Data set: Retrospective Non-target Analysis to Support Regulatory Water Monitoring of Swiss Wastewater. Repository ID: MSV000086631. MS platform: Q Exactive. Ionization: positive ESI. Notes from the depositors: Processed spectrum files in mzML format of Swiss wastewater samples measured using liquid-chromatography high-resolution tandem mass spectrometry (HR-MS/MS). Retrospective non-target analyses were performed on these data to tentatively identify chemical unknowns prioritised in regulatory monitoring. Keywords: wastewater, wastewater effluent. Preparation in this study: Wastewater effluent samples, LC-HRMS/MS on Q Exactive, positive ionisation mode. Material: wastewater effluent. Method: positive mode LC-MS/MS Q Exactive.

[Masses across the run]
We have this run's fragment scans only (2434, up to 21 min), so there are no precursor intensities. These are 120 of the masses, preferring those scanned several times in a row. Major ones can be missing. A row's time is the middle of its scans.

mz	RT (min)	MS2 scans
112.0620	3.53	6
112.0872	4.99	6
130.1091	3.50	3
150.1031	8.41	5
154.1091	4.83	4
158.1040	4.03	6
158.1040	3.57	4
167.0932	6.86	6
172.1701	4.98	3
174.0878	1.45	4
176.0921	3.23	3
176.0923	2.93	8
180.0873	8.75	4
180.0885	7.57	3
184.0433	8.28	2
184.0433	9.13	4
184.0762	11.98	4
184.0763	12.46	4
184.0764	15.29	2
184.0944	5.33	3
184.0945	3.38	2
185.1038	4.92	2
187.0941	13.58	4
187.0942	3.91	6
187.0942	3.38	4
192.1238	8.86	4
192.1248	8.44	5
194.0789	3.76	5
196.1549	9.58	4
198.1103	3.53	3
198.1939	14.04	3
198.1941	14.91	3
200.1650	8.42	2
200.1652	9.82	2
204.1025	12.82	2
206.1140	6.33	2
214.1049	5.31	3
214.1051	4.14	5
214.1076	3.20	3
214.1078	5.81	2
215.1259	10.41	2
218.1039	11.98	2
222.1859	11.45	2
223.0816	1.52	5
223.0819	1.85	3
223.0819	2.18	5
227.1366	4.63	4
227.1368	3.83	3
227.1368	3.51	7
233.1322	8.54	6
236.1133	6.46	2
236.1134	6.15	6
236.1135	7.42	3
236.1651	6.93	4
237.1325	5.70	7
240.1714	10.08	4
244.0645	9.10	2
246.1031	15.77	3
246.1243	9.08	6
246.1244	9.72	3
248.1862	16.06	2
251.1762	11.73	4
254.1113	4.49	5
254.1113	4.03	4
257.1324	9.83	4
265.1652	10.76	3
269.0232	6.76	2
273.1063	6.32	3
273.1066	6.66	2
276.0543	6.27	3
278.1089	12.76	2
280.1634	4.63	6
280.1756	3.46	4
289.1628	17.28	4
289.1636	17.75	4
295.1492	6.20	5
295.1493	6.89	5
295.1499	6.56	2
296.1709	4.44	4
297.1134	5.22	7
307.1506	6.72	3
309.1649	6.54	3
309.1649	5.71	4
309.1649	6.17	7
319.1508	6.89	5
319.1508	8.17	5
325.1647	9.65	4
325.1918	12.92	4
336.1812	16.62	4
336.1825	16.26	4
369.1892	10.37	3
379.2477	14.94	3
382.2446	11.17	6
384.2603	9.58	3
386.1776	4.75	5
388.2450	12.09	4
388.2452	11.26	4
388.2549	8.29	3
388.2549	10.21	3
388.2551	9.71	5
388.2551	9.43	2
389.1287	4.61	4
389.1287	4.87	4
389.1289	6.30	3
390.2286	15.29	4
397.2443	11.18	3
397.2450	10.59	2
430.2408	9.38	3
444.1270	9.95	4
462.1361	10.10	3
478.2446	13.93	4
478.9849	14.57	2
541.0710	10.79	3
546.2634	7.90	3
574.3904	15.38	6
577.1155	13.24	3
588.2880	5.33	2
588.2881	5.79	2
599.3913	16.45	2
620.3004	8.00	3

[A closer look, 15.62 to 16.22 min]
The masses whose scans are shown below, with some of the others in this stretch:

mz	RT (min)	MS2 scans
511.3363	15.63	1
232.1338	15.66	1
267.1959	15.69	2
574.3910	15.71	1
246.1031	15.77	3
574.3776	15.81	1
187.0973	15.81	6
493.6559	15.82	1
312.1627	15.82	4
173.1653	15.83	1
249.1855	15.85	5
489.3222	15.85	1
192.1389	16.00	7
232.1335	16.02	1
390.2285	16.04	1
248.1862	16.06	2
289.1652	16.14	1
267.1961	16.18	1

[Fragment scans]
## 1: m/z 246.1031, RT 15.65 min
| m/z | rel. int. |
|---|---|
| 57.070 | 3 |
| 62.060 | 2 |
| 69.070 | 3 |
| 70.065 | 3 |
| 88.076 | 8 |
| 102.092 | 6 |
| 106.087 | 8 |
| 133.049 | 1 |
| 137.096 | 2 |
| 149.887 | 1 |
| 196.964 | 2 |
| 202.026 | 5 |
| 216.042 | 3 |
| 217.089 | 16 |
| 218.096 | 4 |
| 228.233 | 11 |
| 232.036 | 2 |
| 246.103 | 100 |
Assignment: Likely formula C16H11N3 ([M+H]+, ion C16H12N3+).

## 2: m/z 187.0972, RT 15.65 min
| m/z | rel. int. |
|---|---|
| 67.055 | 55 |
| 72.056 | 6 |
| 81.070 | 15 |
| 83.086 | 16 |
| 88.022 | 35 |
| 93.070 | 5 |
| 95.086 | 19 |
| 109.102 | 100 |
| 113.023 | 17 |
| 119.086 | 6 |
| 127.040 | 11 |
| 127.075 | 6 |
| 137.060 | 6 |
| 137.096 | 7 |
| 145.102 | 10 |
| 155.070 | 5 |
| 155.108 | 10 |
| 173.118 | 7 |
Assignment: Likely formula C9H14O4 ([M+H]+, ion C9H15O4+). (p = 0.88).
Annotated peaks:
  67.055 = C5H7+
  81.070 = C6H9+
  83.086 = C6H11+
  93.070 = C7H9+ (loss of C2H6O4)
  95.086 = C7H11+ (loss of C2H4O4)
  109.102 = C8H13+ (loss of CH2O4)
  113.023 = C5H5O3+ (loss of C4H10O)
  127.040 = C6H7O3+ (loss of C3H8O)
  127.075 = C7H11O2+ (loss of C2H4O2)
  137.060 = C8H9O2+
  155.070 = C8H11O3+ (loss of CH4O)

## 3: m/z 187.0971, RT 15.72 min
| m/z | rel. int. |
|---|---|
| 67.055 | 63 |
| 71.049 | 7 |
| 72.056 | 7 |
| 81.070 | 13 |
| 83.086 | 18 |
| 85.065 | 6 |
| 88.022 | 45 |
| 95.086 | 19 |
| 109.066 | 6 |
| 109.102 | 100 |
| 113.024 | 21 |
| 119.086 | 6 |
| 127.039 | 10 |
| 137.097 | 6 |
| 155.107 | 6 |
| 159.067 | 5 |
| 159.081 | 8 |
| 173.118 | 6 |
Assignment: Likely formula C9H14O4 ([M+H]+, ion C9H15O4+). (p = 0.88).
Annotated peaks:
  67.055 = C5H7+
  71.049 = C4H7O+
  81.070 = C6H9+
  83.086 = C6H11+
  85.065 = C5H9O+
  95.086 = C7H11+ (loss of C2H4O4)
  109.066 = C7H9O+ (loss of C2H6O3)
  109.102 = C8H13+ (loss of CH2O4)
  113.024 = C5H5O3+ (loss of C4H10O)
  127.039 = C6H7O3+ (loss of C3H8O)

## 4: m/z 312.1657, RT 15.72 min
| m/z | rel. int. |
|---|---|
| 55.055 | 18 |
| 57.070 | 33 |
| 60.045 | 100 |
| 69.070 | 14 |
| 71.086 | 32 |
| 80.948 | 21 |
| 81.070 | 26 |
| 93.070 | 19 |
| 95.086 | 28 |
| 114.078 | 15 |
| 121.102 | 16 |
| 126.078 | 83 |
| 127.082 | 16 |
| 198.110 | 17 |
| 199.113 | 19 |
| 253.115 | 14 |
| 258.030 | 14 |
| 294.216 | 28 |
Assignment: By mass alone: 95.086 C7H11+, 93.070 C7H9+, 81.070 C6H9+, 71.086 C5H11+, 69.070 C5H9+, 60.045 C2H6NO+, 57.070 C4H9+, 55.055 C4H7+. Formula: undetermined. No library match.

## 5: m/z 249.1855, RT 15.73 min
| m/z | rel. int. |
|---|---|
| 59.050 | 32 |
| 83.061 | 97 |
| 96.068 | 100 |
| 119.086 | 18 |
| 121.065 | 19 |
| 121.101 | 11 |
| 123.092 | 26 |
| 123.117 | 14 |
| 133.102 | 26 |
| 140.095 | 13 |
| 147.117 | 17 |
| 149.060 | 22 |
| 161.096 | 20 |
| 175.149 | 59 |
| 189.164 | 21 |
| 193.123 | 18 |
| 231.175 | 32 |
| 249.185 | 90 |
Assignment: Composition C16H25O2+; not identified further. This scan alone may not settle the call. (p = 0.98).
Annotated peaks:
  59.050 = C3H7O+
  119.086 = C9H11+
  121.065 = C8H9O+
  121.101 = C9H13+
  123.117 = C9H15+
  133.102 = C10H13+
  147.117 = C11H15+
  149.060 = C9H9O2+
  161.096 = C11H13O+ (loss of C5H12O)
  175.149 = C13H19+ (loss of C3H6O2)
  189.164 = C14H21+ (loss of C2H4O2)
  193.123 = C12H17O2+ (loss of C4H8)
  231.175 = C16H23O+ (loss of H2O)
  249.185 = precursor

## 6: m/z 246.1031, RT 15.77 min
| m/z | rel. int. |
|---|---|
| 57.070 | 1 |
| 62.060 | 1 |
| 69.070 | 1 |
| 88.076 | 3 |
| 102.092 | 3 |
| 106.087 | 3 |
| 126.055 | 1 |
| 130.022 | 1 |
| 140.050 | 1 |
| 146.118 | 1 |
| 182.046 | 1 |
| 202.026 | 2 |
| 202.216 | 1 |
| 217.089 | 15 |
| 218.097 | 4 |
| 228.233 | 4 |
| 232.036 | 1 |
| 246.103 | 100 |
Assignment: Likely formula C16H11N3 ([M+H]+, ion C16H12N3+).

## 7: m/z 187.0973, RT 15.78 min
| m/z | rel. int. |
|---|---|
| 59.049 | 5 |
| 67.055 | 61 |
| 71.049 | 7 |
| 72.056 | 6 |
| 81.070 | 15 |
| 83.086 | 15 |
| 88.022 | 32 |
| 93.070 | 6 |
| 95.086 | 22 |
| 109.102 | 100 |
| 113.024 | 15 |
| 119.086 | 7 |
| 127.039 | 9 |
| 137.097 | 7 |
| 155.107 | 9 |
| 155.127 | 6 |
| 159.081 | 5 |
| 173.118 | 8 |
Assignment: Likely formula C9H14O4 ([M+H]+, ion C9H15O4+). (p = 0.88).
Annotated peaks:
  59.049 = C3H7O+
  67.055 = C5H7+
  71.049 = C4H7O+
  81.070 = C6H9+
  83.086 = C6H11+
  93.070 = C7H9+ (loss of C2H6O4)
  95.086 = C7H11+ (loss of C2H4O4)
  109.102 = C8H13+ (loss of CH2O4)
  113.024 = C5H5O3+ (loss of C4H10O)
  127.039 = C6H7O3+ (loss of C3H8O)

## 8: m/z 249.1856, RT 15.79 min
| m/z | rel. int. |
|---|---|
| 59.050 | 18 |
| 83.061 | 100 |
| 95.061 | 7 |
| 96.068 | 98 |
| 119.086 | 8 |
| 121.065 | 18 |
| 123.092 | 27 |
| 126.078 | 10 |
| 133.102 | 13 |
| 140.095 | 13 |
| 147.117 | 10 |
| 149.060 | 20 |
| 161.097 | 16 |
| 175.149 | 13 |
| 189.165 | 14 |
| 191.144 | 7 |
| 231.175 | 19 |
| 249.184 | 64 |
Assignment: Composition C16H25O2+; not identified further. This scan alone may not settle the call.

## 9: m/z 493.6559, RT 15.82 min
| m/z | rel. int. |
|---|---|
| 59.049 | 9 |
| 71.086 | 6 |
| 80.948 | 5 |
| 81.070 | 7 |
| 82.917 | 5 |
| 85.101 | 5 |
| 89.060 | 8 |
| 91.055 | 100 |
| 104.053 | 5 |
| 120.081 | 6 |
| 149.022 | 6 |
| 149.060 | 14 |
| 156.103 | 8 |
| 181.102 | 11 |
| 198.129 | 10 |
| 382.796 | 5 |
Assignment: By mass alone: 156.103 C8H14NO2+, 120.081 C8H10N+, 91.055 C7H7+, 89.060 C4H9O2+, 85.101 C6H13+, 81.070 C6H9+, 71.086 C5H11+, 59.049 C3H7O+. Often a marker: 91.055 (benzyl or tropylium); isomers are possible. Formula: undetermined. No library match.

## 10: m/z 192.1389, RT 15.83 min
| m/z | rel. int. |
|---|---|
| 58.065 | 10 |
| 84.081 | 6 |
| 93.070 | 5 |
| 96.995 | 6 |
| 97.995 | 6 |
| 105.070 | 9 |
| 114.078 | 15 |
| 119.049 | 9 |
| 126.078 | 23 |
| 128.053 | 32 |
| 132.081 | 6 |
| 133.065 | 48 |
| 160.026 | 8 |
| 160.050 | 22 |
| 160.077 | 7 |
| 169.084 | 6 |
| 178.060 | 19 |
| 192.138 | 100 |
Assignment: Composition C12H18NO+; not identified further.

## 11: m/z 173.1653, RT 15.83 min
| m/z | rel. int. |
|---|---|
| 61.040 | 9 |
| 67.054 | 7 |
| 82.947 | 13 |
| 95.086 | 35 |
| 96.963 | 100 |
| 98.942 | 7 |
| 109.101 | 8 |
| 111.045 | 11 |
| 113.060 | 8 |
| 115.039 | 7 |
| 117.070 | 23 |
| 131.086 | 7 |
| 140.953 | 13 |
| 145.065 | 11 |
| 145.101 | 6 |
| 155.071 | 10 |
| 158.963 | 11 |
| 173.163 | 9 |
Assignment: Likely formula C9H20N2O ([M+H]+, ion C9H21N2O+).

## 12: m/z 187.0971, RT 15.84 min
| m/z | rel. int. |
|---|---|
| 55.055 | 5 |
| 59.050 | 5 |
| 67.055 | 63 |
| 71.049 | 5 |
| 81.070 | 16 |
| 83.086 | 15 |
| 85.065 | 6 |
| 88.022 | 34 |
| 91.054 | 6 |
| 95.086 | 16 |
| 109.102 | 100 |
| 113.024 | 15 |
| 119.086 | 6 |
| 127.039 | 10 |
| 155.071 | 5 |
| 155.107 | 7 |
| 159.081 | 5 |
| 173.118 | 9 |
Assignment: Likely formula C9H14O4 ([M+H]+, ion C9H15O4+). (p = 0.88).
Annotated peaks:
  55.055 = C4H7+
  59.050 = C3H7O+
  67.055 = C5H7+
  71.049 = C4H7O+
  81.070 = C6H9+
  83.086 = C6H11+
  85.065 = C5H9O+
  91.054 = C7H7+
  95.086 = C7H11+ (loss of C2H4O4)
  109.102 = C8H13+ (loss of CH2O4)
  113.024 = C5H5O3+ (loss of C4H10O)
  127.039 = C6H7O3+ (loss of C3H8O)
  155.071 = C8H11O3+ (loss of CH4O)

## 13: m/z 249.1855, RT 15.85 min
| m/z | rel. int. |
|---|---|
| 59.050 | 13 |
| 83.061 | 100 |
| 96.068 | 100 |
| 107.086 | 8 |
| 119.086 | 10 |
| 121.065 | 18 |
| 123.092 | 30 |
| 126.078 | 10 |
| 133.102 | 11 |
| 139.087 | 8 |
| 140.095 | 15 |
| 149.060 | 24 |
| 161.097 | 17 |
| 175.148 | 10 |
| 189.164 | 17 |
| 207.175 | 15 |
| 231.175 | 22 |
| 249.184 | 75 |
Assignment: Composition C16H25O2+; not identified further. This scan alone may not settle the call.

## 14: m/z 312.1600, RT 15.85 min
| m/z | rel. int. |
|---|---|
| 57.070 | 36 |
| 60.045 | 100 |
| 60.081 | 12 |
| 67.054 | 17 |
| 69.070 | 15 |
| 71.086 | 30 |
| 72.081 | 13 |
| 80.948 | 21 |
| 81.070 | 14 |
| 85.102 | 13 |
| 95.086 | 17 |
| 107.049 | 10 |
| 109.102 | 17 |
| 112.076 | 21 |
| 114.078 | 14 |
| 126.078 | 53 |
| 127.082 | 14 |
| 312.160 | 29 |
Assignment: Composition C19H22NO3+; not identified further. (p = 0.96).
Annotated peaks:
  57.070 = C4H9+
  60.045 = C2H6NO+
  60.081 = C3H10N+
  67.054 = C5H7+
  69.070 = C5H9+
  71.086 = C5H11+
  72.081 = C4H10N+
  81.070 = C6H9+
  85.102 = C6H13+
  95.086 = C7H11+
  107.049 = C7H7O+
  109.102 = C8H13+
  112.076 = C6H10NO+
  312.160 = precursor

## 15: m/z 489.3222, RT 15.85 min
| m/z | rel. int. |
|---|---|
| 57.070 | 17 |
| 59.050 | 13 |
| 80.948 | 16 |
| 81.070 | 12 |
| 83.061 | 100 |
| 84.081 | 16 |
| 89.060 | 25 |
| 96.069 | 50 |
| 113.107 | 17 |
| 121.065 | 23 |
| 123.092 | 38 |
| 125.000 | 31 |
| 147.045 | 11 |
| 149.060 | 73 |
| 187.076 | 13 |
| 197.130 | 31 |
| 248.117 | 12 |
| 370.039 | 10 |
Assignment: By mass alone: 123.092 C7H11N2+, 121.065 C8H9O+, 113.107 C6H13N2+, 89.060 C4H9O2+, 84.081 C5H10N+, 83.061 C4H7N2+, 81.070 C6H9+, 59.050 C3H7O+, 57.070 C4H9+. Often a marker: 89.060 (polyethylene glycol unit), 84.081 (lysine or pipecolate immonium); isomers are possible. Formula: undetermined. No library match.

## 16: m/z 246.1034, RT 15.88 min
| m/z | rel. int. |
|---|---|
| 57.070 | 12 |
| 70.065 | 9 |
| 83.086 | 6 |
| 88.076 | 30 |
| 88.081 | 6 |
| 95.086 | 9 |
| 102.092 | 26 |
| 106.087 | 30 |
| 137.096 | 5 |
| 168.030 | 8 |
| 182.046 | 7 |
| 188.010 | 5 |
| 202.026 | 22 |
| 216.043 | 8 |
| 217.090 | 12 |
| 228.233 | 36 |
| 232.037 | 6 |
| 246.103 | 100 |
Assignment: Composition C16H12N3+; not identified further. This scan alone may not settle the call.

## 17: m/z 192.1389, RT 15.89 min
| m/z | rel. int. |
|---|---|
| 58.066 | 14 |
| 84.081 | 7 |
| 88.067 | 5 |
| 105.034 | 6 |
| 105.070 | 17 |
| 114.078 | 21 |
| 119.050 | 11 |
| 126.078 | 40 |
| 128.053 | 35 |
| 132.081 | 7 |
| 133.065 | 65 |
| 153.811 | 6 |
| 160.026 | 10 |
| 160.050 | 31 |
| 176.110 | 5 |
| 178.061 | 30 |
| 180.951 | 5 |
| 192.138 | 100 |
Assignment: Composition C12H18NO+; not identified further.

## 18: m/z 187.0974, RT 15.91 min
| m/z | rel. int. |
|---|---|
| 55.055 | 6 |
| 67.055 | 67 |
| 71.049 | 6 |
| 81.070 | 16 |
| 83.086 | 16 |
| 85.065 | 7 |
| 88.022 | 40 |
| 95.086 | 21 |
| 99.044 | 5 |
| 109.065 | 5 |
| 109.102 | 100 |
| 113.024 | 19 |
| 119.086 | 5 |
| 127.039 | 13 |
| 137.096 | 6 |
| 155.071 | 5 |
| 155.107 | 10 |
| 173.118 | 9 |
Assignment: Likely formula C9H14O4 ([M+H]+, ion C9H15O4+). (p = 0.88).
Annotated peaks:
  55.055 = C4H7+
  67.055 = C5H7+
  71.049 = C4H7O+
  81.070 = C6H9+
  83.086 = C6H11+
  85.065 = C5H9O+
  95.086 = C7H11+ (loss of C2H4O4)
  99.044 = C5H7O2+ (loss of C4H8O2)
  109.065 = C7H9O+ (loss of C2H6O3)
  109.102 = C8H13+ (loss of CH2O4)
  113.024 = C5H5O3+ (loss of C4H10O)
  127.039 = C6H7O3+ (loss of C3H8O)
  155.071 = C8H11O3+ (loss of CH4O)

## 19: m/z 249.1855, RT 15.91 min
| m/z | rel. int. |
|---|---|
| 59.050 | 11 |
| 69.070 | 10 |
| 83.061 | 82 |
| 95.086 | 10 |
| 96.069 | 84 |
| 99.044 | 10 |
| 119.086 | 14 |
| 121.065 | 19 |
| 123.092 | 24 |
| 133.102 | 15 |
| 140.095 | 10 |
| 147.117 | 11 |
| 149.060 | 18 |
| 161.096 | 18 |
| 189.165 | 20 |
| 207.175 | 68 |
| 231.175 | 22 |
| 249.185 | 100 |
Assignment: Composition C16H25O2+; not identified further. This scan alone may not settle the call. (p = 0.98).
Annotated peaks:
  59.050 = C3H7O+
  69.070 = C5H9+
  95.086 = C7H11+
  99.044 = C5H7O2+
  119.086 = C9H11+
  121.065 = C8H9O+
  133.102 = C10H13+
  147.117 = C11H15+
  149.060 = C9H9O2+
  161.096 = C11H13O+ (loss of C5H12O)
  189.165 = C14H21+ (loss of C2H4O2)
  207.175 = C14H23O+ (loss of C2H2O)
  231.175 = C16H23O+ (loss of H2O)
  249.185 = precursor

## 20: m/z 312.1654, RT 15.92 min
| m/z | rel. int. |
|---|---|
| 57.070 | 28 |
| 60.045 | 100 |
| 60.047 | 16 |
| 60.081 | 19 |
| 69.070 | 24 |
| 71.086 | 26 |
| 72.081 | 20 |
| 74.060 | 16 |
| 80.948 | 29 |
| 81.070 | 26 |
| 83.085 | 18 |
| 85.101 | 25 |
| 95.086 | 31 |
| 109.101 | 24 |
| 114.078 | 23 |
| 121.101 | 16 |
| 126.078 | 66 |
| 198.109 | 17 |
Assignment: By mass alone: 109.101 C8H13+, 95.086 C7H11+, 85.101 C6H13+, 81.070 C6H9+, 74.060 C3H8NO+, 72.081 C4H10N+, 71.086 C5H11+, 69.070 C5H9+, 60.081 C3H10N+, 60.045 C2H6NO+, 57.070 C4H9+. Formula: undetermined. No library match.

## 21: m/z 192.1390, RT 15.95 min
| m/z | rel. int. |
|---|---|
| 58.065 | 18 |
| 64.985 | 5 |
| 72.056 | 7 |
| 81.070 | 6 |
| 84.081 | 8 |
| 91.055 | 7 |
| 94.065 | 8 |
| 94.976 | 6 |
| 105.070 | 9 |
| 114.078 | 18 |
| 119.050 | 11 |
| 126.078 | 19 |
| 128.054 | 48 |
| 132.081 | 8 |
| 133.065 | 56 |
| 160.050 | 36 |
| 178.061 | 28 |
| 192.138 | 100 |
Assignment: Composition C12H18NO+; not identified further.

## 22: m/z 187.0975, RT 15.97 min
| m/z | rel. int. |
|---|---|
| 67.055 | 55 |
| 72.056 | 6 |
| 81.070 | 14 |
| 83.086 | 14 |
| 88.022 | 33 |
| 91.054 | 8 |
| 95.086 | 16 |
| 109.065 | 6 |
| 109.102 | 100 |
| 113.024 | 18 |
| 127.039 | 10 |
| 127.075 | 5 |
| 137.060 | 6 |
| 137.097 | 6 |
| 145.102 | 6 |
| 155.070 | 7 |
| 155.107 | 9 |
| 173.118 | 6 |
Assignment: Likely formula C9H14O4 ([M+H]+, ion C9H15O4+). (p = 0.88).
Annotated peaks:
  67.055 = C5H7+
  81.070 = C6H9+
  83.086 = C6H11+
  91.054 = C7H7+
  95.086 = C7H11+ (loss of C2H4O4)
  109.065 = C7H9O+ (loss of C2H6O3)
  109.102 = C8H13+ (loss of CH2O4)
  113.024 = C5H5O3+ (loss of C4H10O)
  127.039 = C6H7O3+ (loss of C3H8O)
  127.075 = C7H11O2+ (loss of C2H4O2)
  137.060 = C8H9O2+
  155.070 = C8H11O3+ (loss of CH4O)

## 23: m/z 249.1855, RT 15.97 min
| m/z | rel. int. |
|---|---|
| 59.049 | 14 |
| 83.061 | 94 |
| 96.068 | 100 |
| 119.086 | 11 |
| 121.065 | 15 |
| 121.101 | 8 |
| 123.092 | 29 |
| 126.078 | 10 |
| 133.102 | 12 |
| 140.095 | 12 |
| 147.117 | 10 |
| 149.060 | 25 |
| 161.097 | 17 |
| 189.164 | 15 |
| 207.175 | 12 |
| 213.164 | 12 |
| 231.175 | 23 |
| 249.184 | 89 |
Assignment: Composition C16H25O2+; not identified further. This scan alone may not settle the call.

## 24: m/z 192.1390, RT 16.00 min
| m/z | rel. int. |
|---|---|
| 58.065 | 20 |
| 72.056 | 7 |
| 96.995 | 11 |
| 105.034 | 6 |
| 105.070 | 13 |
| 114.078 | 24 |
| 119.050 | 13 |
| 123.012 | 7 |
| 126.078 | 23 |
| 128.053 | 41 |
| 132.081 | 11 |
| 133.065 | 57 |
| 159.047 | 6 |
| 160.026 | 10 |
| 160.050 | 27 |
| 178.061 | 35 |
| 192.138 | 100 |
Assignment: Composition C12H18NO+; not identified further.

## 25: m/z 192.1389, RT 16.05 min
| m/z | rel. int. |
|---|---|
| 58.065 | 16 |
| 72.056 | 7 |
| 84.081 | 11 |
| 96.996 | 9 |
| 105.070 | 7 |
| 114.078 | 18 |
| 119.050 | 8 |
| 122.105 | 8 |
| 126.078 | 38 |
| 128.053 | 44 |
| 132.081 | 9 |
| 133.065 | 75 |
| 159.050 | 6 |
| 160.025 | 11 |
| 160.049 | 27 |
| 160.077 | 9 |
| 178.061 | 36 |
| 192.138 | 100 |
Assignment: Composition C12H18NO+; not identified further. This scan alone may not settle the call.

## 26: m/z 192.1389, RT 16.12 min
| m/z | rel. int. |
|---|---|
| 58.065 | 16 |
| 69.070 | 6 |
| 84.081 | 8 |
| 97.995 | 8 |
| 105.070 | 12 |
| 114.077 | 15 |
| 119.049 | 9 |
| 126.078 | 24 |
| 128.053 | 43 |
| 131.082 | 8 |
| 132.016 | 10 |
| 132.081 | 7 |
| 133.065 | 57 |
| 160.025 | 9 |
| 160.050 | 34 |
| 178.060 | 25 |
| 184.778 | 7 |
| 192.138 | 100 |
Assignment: Composition C12H18NO+; not identified further.

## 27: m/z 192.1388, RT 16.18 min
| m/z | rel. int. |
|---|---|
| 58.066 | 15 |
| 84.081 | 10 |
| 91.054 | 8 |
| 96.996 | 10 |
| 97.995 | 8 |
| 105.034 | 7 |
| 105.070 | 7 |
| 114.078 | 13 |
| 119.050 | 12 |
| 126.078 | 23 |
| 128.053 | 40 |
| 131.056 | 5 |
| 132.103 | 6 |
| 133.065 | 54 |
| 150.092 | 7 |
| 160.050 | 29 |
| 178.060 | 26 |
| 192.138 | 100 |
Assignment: Composition C12H18NO+; not identified further.

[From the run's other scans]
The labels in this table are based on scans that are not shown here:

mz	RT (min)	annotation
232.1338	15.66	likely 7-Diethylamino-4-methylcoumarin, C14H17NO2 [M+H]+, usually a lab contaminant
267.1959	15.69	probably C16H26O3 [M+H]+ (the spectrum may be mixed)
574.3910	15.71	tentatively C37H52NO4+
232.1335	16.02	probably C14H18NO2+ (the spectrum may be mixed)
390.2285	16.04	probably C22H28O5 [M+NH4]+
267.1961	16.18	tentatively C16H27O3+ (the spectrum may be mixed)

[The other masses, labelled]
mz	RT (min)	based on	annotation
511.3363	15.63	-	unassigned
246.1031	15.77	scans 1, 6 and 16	probably C16H11N3 [M+H]+
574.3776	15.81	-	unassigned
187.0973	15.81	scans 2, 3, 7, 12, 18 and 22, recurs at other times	probably C9H14O4 [M+H]+ (perhaps background, or a peak's tail)
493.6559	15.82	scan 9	unassigned
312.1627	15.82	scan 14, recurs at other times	C19H22NO3+ (perhaps background, or a peak's tail)
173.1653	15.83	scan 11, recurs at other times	probably C9H20N2O [M+H]+ (perhaps background, or a peak's tail)
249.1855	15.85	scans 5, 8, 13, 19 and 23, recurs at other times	probably C16H25O2+ (perhaps background, or a peak's tail)
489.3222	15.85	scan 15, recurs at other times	unassigned (perhaps background, or a peak's tail)
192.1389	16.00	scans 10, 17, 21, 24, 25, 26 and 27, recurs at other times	probably C12H18NO+ (perhaps background, or a peak's tail)
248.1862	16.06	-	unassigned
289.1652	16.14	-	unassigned